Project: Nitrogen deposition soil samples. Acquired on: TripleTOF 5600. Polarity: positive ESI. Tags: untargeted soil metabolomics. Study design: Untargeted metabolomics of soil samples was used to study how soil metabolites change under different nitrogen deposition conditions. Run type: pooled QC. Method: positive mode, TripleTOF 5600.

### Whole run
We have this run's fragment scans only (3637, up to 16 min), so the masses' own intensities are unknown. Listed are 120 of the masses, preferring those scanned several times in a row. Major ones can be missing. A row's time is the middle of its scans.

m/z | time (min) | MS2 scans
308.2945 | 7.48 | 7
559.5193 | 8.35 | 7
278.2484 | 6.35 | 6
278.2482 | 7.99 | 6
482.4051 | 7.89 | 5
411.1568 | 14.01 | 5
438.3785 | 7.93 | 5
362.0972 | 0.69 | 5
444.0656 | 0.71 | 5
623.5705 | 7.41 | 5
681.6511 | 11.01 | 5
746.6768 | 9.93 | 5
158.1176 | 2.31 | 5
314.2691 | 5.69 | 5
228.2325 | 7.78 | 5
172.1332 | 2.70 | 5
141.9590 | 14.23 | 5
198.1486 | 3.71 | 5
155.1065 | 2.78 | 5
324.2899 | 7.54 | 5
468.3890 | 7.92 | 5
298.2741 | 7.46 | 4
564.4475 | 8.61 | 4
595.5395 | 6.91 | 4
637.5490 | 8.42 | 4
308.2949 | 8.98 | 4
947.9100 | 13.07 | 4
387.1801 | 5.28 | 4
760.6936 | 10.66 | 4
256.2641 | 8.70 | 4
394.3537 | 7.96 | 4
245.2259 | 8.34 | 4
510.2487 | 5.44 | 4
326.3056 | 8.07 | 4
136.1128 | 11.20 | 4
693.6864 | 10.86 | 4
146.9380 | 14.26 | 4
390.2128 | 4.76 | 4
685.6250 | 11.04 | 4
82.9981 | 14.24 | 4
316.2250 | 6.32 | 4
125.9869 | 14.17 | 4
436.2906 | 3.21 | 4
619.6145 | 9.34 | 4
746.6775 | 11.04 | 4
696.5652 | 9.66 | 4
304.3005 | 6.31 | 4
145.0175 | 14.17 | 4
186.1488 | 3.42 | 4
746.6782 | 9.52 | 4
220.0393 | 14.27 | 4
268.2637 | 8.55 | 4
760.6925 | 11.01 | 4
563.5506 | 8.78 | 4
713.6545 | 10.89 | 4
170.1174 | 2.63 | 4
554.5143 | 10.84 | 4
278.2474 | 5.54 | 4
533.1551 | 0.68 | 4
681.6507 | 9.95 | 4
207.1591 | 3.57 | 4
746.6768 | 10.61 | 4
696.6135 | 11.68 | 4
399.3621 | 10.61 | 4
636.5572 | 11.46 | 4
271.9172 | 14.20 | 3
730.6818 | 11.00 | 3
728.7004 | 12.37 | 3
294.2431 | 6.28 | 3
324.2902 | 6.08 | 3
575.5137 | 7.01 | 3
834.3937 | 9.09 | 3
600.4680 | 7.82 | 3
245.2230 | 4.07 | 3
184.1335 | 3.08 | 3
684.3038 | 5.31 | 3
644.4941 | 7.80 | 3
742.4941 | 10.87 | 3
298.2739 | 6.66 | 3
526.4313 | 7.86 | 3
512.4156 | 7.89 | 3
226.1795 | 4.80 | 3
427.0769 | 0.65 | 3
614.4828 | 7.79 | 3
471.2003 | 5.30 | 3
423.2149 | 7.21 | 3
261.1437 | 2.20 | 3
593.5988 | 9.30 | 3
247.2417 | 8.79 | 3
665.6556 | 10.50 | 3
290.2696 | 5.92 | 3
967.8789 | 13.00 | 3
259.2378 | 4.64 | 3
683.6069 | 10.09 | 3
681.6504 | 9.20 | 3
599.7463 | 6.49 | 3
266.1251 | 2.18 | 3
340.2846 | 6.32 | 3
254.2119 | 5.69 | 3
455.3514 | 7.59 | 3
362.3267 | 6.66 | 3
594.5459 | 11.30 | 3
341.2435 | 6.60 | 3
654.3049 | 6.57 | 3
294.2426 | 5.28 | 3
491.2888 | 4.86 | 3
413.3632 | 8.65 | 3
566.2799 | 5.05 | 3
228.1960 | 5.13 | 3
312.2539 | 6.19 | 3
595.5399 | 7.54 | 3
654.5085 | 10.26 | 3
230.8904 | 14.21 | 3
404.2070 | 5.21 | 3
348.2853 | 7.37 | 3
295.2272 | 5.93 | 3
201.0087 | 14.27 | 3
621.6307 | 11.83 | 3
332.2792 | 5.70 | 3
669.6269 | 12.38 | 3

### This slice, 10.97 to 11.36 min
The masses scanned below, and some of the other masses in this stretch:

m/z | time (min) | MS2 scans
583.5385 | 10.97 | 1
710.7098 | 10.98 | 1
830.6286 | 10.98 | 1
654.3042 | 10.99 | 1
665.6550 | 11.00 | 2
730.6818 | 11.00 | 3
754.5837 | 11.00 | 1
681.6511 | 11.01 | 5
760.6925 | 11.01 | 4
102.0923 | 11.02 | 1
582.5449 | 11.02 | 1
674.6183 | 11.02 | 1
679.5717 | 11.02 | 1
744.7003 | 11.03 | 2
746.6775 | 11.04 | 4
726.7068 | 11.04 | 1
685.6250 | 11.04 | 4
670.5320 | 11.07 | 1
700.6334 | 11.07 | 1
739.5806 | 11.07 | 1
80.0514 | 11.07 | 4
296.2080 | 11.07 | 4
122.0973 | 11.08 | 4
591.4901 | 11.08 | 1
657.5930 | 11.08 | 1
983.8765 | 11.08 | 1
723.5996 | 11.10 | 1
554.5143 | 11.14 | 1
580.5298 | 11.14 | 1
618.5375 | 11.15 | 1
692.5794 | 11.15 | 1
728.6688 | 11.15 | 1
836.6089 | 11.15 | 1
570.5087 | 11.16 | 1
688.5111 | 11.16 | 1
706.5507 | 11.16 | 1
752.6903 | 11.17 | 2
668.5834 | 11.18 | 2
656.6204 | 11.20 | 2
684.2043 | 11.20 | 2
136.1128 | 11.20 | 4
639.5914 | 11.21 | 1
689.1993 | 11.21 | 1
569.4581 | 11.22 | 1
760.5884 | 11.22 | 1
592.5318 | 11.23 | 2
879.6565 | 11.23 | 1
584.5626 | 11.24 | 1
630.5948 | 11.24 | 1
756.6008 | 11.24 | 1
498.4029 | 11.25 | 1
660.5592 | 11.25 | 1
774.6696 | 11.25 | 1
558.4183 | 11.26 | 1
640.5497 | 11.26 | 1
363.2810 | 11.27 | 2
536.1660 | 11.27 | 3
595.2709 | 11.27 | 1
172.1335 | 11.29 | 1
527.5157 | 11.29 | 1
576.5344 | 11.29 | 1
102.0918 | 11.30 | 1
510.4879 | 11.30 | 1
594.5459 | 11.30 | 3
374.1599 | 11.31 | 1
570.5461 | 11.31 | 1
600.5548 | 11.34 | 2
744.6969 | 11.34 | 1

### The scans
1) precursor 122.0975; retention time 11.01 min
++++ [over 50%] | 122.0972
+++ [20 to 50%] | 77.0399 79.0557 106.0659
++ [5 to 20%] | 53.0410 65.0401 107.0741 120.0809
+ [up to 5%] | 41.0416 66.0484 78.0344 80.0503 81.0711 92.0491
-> C8H12N+; most likely C8H11N as [M+H]+. No structure assigned.
Possible structures for C8H11N [M+H]+ (probability): 2,4,6-Trimethylpyridine, Cc1cc(C)nc(C)c1: 28%; 2,3,6-trimethylpyridine, Cc1ccc(C)c(C)n1: 6%; 2,3,5-Trimethylpyridine, Cc1cnc(C)c(C)c1: 4%; not listed: 62%
Peaks: 77.0399 = C6H5+ loss of C2H7N; 78.0344 = C5H4N+ loss of C3H8; 80.0503 = C5H6N+ loss of C3H6; 81.0711 = C6H9+ loss of C2H3N; 92.0491 = C6H6N+ loss of C2H6; 106.0659 = C7H8N+ loss of CH4; 107.0741 = C7H9N+•; 122.0972 = C8H12N+ (precursor)

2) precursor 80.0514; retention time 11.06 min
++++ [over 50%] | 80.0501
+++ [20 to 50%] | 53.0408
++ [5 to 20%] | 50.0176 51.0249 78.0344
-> Composition C5H6N+; not identified further.

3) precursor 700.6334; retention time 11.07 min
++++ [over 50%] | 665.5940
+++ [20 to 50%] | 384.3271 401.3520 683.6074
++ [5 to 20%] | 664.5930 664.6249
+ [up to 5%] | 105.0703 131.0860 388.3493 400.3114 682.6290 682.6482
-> Tentative composition C44H82N3O3+.
Peaks: 384.3271 = C26H42NO+; 401.3520 = C26H45N2O+; 665.5940 = C44H77N2O2+ loss of H2O + NH3; 682.6290 = C44H80N3O2+ loss of H2O; 683.6074 = C44H79N2O3+ loss of NH3

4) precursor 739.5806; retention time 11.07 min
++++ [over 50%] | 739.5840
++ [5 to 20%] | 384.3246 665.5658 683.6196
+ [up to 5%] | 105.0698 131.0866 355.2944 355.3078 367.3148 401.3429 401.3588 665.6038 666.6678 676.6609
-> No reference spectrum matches. No confident formula. Low-mass fragments fit 131.0866 C10H11+, 105.0698 C8H9+.

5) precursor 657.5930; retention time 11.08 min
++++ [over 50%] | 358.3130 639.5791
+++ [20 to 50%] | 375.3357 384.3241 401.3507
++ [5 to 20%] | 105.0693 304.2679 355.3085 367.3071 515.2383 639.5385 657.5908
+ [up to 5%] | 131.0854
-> Tentative composition C42H77N2O3+.
Peaks: 105.0693 = C8H9+; 131.0854 = C10H11+; 358.3130 = C24H40NO+; 375.3357 = C24H43N2O+; 384.3241 = C26H42NO+; 401.3507 = C26H45N2O+; 639.5791 = C42H75N2O2+ loss of H2O; 657.5908 = C42H77N2O3+ (precursor)

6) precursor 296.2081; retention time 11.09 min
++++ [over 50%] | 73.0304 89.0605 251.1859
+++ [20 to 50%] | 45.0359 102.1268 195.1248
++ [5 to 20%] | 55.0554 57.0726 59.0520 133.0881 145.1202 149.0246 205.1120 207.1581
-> Composition C13H30NO6+; not identified further.
Peaks: 55.0554 = C4H7+; 89.0605 = C4H9O2+; 195.1248 = C11H17NO2+•; 207.1581 = C10H23O4+ loss of C3H7NO2; 251.1859 = C12H27O5+ loss of CH3NO

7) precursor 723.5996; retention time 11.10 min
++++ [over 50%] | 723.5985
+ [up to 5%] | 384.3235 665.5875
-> Tentatively CCCCCCC(O)CCCCCCCCCCC(=O)NCc1cccc(CNC(=O)CCCCCCCCCCC(O)CCCCCC)c1 or a related isomer (C44H80N2O4, [M+Na]+). This ion alone may not settle the call.
Peaks: 665.5875 = C43H78NaO3+ loss of CH2N2O; 723.5985 = C44H80N2NaO4+ (precursor)

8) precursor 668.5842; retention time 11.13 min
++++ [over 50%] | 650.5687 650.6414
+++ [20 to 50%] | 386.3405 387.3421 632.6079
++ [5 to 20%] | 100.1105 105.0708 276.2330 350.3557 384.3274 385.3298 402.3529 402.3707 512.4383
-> Tentative composition C40H78NO6+.
Peaks: 105.0708 = C8H9+; 276.2330 = C18H30NO+; 385.3298 = C23H45O4+; 650.5687 = C40H76NO5+ loss of H2O

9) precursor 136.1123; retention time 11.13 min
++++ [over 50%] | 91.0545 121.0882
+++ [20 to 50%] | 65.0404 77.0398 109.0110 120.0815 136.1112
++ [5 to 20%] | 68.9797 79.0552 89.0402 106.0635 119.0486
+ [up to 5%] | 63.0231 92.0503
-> Composition C9H14N+; not identified further.
Peaks: 77.0398 = C6H5+ loss of C3H9N; 79.0552 = C6H7+ loss of C3H7N; 91.0545 = C7H7+ loss of C2H7N; 92.0503 = C6H6N+ loss of C3H8; 120.0815 = C8H10N+ loss of CH4; 121.0882 = C8H11N+•; 136.1112 = C9H14N+ (precursor)

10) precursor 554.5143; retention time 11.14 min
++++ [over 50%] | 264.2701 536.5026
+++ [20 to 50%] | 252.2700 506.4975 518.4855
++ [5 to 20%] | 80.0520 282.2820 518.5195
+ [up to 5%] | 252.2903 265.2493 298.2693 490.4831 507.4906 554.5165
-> C34H68NO4+; most likely C34H67NO4 as [M+H]+. No structure assigned. A better scan would help confirm this.
Peaks: 252.2700 = C17H34N+; 264.2701 = C18H34N+; 506.4975 = C33H64NO2+ loss of CH4O2; 536.5026 = C34H66NO3+ loss of H2O; 554.5165 = C34H68NO4+ (precursor)

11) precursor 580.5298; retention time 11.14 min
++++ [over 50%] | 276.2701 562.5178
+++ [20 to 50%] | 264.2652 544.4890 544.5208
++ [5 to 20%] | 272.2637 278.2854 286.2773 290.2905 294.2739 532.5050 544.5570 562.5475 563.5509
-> C36H70NO4+; most likely C36H69NO4 as [M+H]+. No structure assigned.
Peaks: 276.2701 = C19H34N+; 278.2854 = C19H36N+; 544.4890 = C36H64O3+•; 562.5178 = C36H68NO3+ loss of H2O

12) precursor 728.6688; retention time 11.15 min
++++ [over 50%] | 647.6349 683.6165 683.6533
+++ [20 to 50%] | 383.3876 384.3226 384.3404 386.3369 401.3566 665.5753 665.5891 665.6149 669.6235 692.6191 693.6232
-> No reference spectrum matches. No confident formula.

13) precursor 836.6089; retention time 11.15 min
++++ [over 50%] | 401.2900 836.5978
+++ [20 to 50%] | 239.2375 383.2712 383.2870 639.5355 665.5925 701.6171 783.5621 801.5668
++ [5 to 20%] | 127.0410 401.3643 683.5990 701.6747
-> Tentative composition C44H86NO13+. Likely class: Saccharolipids.
Peaks: 239.2375 = C16H31O+; 383.2712 = C29H35+; 401.2900 = C22H41O6+; 401.3643 = C24H49O4+; 639.5355 = C42H71O4+; 783.5621 = C44H79O11+ loss of 2 H2O + NH3; 801.5668 = C44H81O12+ loss of H2O + NH3

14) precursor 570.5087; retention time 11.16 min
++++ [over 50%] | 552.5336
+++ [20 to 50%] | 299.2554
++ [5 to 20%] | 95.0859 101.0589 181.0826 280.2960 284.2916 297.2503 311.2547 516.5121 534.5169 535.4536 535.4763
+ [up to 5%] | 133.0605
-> Composition C34H68NO5+; not identified further. A better scan would help confirm this. Some main peaks are unassigned, so the spectrum may be mixed.

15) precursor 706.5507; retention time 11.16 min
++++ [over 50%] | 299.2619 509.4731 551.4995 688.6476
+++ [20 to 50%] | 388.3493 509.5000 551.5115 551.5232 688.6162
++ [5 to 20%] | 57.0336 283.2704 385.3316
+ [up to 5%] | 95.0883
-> Tentative composition C44H77KNO3+. This ion alone may not settle the call.
Peaks: 57.0336 = C3H5O+; 299.2619 = C21H33N+•; 385.3316 = C26H43NO+•; 509.4731 = C36H61O+ loss of C8H16KNO2; 509.5000 = C36H63N+•; 551.4995 = C37H68K+ loss of C7H9NO3; 551.5232 = C39H67O+ loss of C5H10KNO2

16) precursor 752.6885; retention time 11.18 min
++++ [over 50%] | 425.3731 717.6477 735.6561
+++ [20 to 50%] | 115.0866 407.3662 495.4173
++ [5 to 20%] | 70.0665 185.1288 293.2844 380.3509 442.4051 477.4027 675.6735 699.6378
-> Tentative composition C50H90NO3+. A better scan would help confirm this.

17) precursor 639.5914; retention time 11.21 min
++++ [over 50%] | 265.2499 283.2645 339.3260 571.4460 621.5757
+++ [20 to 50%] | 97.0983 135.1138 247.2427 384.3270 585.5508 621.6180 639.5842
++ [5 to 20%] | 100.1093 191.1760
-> Tentative composition C40H79O5+.

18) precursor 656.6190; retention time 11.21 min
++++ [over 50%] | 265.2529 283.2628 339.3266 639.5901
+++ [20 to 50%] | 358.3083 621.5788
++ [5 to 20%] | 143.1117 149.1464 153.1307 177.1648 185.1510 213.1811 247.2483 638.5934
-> C40H82NO5+; most likely C40H78O5 as [M+NH4]+. No structure assigned.
Peaks: 177.1648 = C13H21+; 265.2529 = C18H33O+; 283.2628 = C18H35O2+; 339.3266 = C22H43O2+; 621.5788 = C40H77O4+ loss of H2O + NH3; 639.5901 = C40H79O5+ loss of NH3

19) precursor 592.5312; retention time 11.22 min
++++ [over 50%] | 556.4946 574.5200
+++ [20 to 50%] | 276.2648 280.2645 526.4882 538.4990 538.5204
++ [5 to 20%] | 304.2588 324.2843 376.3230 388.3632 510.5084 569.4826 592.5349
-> Probably Cer 37:3;O3, C37H69NO4, as [M+H]+. A better scan would help confirm this.
Peaks: 280.2645 = C18H34NO+; 376.3230 = C24H42NO2+; 538.4990 = C37H64NO+ loss of 3 H2O; 538.5204 = C34H68NO3+ loss of C3H2O; 574.5200 = C37H68NO3+ loss of H2O; 592.5349 = C37H70NO4+ (precursor)

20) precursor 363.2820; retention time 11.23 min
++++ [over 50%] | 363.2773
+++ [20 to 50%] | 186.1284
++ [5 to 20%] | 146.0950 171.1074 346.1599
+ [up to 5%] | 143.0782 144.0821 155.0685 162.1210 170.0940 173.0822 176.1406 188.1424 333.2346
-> [M+H]+ of C25H34N2; best candidate, uncertain: Bis(2,6-diisopropylphenyl)carbodiimide, CC(C)c1cccc(C(C)C)c1N=C=Nc1c(C(C)C)cccc1C(C)C. A better scan would help confirm this.
Possible structures for C25H34N2 [M+H]+ (probability): Bis(2,6-diisopropylphenyl)carbodiimide, CC(C)c1cccc(C(C)C)c1N=C=Nc1c(C(C)C)cccc1C(C)C: 55%; N,N'-bis[2,3-di(propan-2-yl)phenyl]methanediimine, CC(C)c1cccc(N=C=Nc2cccc(C(C)C)c2C(C)C)c1C(C)C: 4%; N,N'-bis[2,4-di(propan-2-yl)phenyl]methanediimine, CC(C)c1ccc(N=C=Nc2ccc(C(C)C)cc2C(C)C)c(C(C)C)c1: 3%; not listed: 38%
Peaks: 144.0821 = C10H10N+; 186.1284 = C13H16N+ loss of C12H19N; 188.1424 = C13H18N+ loss of C12H17N; 333.2346 = C23H29N2+ loss of C2H6; 363.2773 = C25H35N2+ (precursor)

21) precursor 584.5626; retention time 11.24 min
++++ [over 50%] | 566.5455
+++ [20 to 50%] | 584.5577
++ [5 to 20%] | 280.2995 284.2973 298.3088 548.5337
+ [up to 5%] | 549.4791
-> Tentative composition C36H74NO4+. This ion alone may not settle the call.

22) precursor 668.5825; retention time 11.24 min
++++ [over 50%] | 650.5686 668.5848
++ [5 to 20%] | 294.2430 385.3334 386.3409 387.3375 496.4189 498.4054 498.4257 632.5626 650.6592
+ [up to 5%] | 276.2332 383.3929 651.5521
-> C40H78NO6+ fits the precursor's mass; [M+H]+ of C40H77NO6. Structure not assigned.
Peaks: 276.2332 = C18H30NO+; 294.2430 = C18H32NO2+; 385.3334 = C23H45O4+; 632.5626 = C40H74NO4+ loss of 2 H2O; 650.5686 = C40H76NO5+ loss of H2O; 651.5521 = C40H75O6+ loss of NH3; 668.5848 = C40H78NO6+ (precursor)

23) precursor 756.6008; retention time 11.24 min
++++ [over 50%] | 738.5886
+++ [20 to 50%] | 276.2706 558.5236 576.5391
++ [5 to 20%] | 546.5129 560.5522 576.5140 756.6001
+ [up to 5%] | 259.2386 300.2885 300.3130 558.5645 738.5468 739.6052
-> C43H82NO9+; most likely C43H81NO9 as [M+H]+. No structure assigned.
Peaks: 276.2706 = C19H34N+; 546.5129 = C32H68NO5+; 558.5236 = C37H68NO2+ loss of C6H14O7; 576.5140 = C40H66NO+; 576.5391 = C37H70NO3+ loss of C6H12O6; 738.5886 = C43H80NO8+ loss of H2O; 756.6001 = C43H82NO9+ (precursor)

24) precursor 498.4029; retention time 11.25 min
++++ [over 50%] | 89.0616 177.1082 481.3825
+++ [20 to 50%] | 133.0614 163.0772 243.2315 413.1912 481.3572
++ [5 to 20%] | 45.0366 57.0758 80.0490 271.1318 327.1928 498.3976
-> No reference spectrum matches. No confident formula.

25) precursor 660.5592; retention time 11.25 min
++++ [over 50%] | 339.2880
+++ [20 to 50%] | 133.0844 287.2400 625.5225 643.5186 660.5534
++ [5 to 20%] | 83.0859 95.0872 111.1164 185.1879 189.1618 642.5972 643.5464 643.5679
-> C41H74NO5+; most likely C41H70O5 as [M+NH4]+. No structure assigned. Likely class: Glycerolipids.
Peaks: 83.0859 = C6H11+; 111.1164 = C8H15+; 339.2880 = C21H39O3+; 625.5225 = C41H69O4+ loss of H2O + NH3; 660.5534 = C41H74NO5+ (precursor)

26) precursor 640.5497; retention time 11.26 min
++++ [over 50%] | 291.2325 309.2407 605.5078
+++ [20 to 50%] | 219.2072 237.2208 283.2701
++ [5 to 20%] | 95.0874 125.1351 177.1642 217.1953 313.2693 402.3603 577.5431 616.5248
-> Tentative composition C38H74NO6+. A better scan would help confirm this.
Possible structures for C38H70O6 [M+NH4]+ (probability): CCCCCCC(O)CC=CCCCCCCCC(=O)OCCOC(=O)CCCCCCCC=CCC(O)CCCCCC: 8%; not listed: 92%
Peaks: 177.1642 = C13H21+; 217.1953 = C16H25+; 237.2208 = C16H29O+; 291.2325 = C19H31O2+; 309.2407 = C19H33O3+; 402.3603 = C23H48NO4+

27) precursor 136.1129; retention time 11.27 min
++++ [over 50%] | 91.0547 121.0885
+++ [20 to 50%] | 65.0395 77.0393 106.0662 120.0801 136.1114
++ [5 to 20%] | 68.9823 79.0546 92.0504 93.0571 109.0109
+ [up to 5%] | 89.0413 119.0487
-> Composition C9H14N+; not identified further.
Peaks: 65.0395 = C5H5+ loss of C4H9N; 77.0393 = C6H5+ loss of C3H9N; 79.0546 = C6H7+ loss of C3H7N; 91.0547 = C7H7+ loss of C2H7N; 92.0504 = C6H6N+ loss of C3H8; 106.0662 = C7H8N+ loss of C2H6; 120.0801 = C8H10N+ loss of CH4; 121.0885 = C8H11N+•; 136.1114 = C9H14N+ (precursor)

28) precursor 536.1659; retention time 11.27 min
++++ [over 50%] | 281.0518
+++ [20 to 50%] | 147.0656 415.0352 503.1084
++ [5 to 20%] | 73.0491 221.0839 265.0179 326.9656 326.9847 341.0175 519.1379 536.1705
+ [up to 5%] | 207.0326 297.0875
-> Likely siloxane background ion.

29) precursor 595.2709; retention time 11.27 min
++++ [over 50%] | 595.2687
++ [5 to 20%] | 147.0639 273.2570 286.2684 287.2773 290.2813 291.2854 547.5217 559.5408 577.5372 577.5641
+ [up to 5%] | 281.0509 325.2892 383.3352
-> Tentative composition C28H44NaO12+. This ion alone may not settle the call.

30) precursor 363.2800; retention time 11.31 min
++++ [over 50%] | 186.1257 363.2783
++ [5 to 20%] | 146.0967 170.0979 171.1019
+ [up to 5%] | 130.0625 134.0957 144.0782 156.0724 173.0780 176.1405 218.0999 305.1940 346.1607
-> Composition C25H35N2+; not identified further. A better scan would help confirm this.

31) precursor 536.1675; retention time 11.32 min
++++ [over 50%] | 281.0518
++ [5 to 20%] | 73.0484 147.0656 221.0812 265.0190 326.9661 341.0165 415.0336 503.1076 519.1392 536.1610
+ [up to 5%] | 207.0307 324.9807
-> Likely siloxane background ion.

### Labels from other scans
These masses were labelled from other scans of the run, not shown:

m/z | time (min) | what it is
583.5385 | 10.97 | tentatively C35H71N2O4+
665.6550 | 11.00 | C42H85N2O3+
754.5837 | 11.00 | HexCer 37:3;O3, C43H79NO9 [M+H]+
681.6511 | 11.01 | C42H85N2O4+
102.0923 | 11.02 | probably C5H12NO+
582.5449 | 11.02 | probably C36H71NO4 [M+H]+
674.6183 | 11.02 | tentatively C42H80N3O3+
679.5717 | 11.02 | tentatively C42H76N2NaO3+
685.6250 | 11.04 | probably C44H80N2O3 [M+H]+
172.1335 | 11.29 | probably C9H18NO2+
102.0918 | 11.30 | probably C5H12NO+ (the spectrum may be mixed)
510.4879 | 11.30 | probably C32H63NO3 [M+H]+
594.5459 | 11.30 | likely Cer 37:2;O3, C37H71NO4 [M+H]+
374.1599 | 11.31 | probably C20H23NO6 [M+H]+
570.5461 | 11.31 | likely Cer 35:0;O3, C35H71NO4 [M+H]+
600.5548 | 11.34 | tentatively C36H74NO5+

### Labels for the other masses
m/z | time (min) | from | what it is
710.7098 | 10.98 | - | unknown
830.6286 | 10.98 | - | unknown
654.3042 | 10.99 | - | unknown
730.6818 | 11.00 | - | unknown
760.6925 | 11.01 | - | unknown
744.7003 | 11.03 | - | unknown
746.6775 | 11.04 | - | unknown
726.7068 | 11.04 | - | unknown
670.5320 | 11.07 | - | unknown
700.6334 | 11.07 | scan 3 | tentatively C44H82N3O3+
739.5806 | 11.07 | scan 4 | unknown
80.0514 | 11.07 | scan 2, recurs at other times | probably C5H6N+ (perhaps background, or a peak's tail)
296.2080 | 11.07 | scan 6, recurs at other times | C13H30NO6+ (perhaps background, or a peak's tail)
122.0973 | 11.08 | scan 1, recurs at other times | probably C8H11N [M+H]+ (perhaps background, or a peak's tail)
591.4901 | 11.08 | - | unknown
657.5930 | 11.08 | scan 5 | tentatively C42H77N2O3+
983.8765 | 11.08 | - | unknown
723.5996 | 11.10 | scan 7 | tentatively CCCCCCC(O)CCCCCCCCCCC(=O)NCc1cccc(CNC(=O)CCCCCCCCCCC(O)CCCCCC)c1 or an isomer, C44H80N2O4 [M+Na]+, usually a lab contaminant
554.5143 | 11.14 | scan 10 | probably C34H67NO4 [M+H]+
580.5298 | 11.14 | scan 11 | probably C36H69NO4 [M+H]+
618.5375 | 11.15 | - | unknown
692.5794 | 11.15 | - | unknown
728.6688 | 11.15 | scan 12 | unknown
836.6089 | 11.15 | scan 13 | tentatively C44H86NO13+
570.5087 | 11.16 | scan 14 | probably C34H68NO5+ (the spectrum may be mixed)
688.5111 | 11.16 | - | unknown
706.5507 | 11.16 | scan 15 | tentatively C44H77KNO3+
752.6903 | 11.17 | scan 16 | tentatively C50H90NO3+
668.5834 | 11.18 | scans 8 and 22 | probably C40H77NO6 [M+H]+
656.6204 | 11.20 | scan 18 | probably C40H78O5 [M+NH4]+
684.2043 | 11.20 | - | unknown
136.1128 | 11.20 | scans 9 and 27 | C9H14N+
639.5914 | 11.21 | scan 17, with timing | probably [M+H]+ of the molecule that gives 656.6204 (C40H78O5)
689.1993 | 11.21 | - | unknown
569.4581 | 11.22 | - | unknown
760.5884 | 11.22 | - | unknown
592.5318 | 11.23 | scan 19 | likely Cer 37:3;O3, C37H69NO4 [M+H]+
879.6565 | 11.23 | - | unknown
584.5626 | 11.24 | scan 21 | tentatively C36H74NO4+
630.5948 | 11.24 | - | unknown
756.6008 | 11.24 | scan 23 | probably C43H81NO9 [M+H]+
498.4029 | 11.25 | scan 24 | unknown
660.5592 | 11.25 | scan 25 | probably C41H70O5 [M+NH4]+
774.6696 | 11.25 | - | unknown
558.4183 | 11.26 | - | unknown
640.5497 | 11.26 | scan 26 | tentatively C38H74NO6+
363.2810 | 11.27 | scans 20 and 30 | tentatively Bis(2,6-diisopropylphenyl)carbodiimide, C25H34N2 [M+H]+, usually a lab contaminant
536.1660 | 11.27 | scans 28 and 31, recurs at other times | probably a siloxane background ion (perhaps background, or a peak's tail)
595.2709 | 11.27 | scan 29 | tentatively C28H44NaO12+
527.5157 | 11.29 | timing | probably [M+NH4]+ of the molecule that gives 510.4879 (C32H63NO3)
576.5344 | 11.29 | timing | probably [M+H-H2O]+ of the molecule that gives 594.5459 (likely Cer 37:2;O3)
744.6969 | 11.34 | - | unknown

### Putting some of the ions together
- At 11.20 min, 2 masses probably come from one molecule, C40H78O5: 656.6204 [M+NH4]+ and 639.5914 [M+H]+.
- At 11.30 min, 2 masses probably come from one molecule, C32H63NO3: 510.4879 [M+H]+ and 527.5157 [M+NH4]+.
- At 11.30 min, 2 masses probably come from one molecule, likely Cer 37:2;O3 (C37H71NO4): 594.5459 [M+H]+ and 576.5344 [M+H-H2O]+.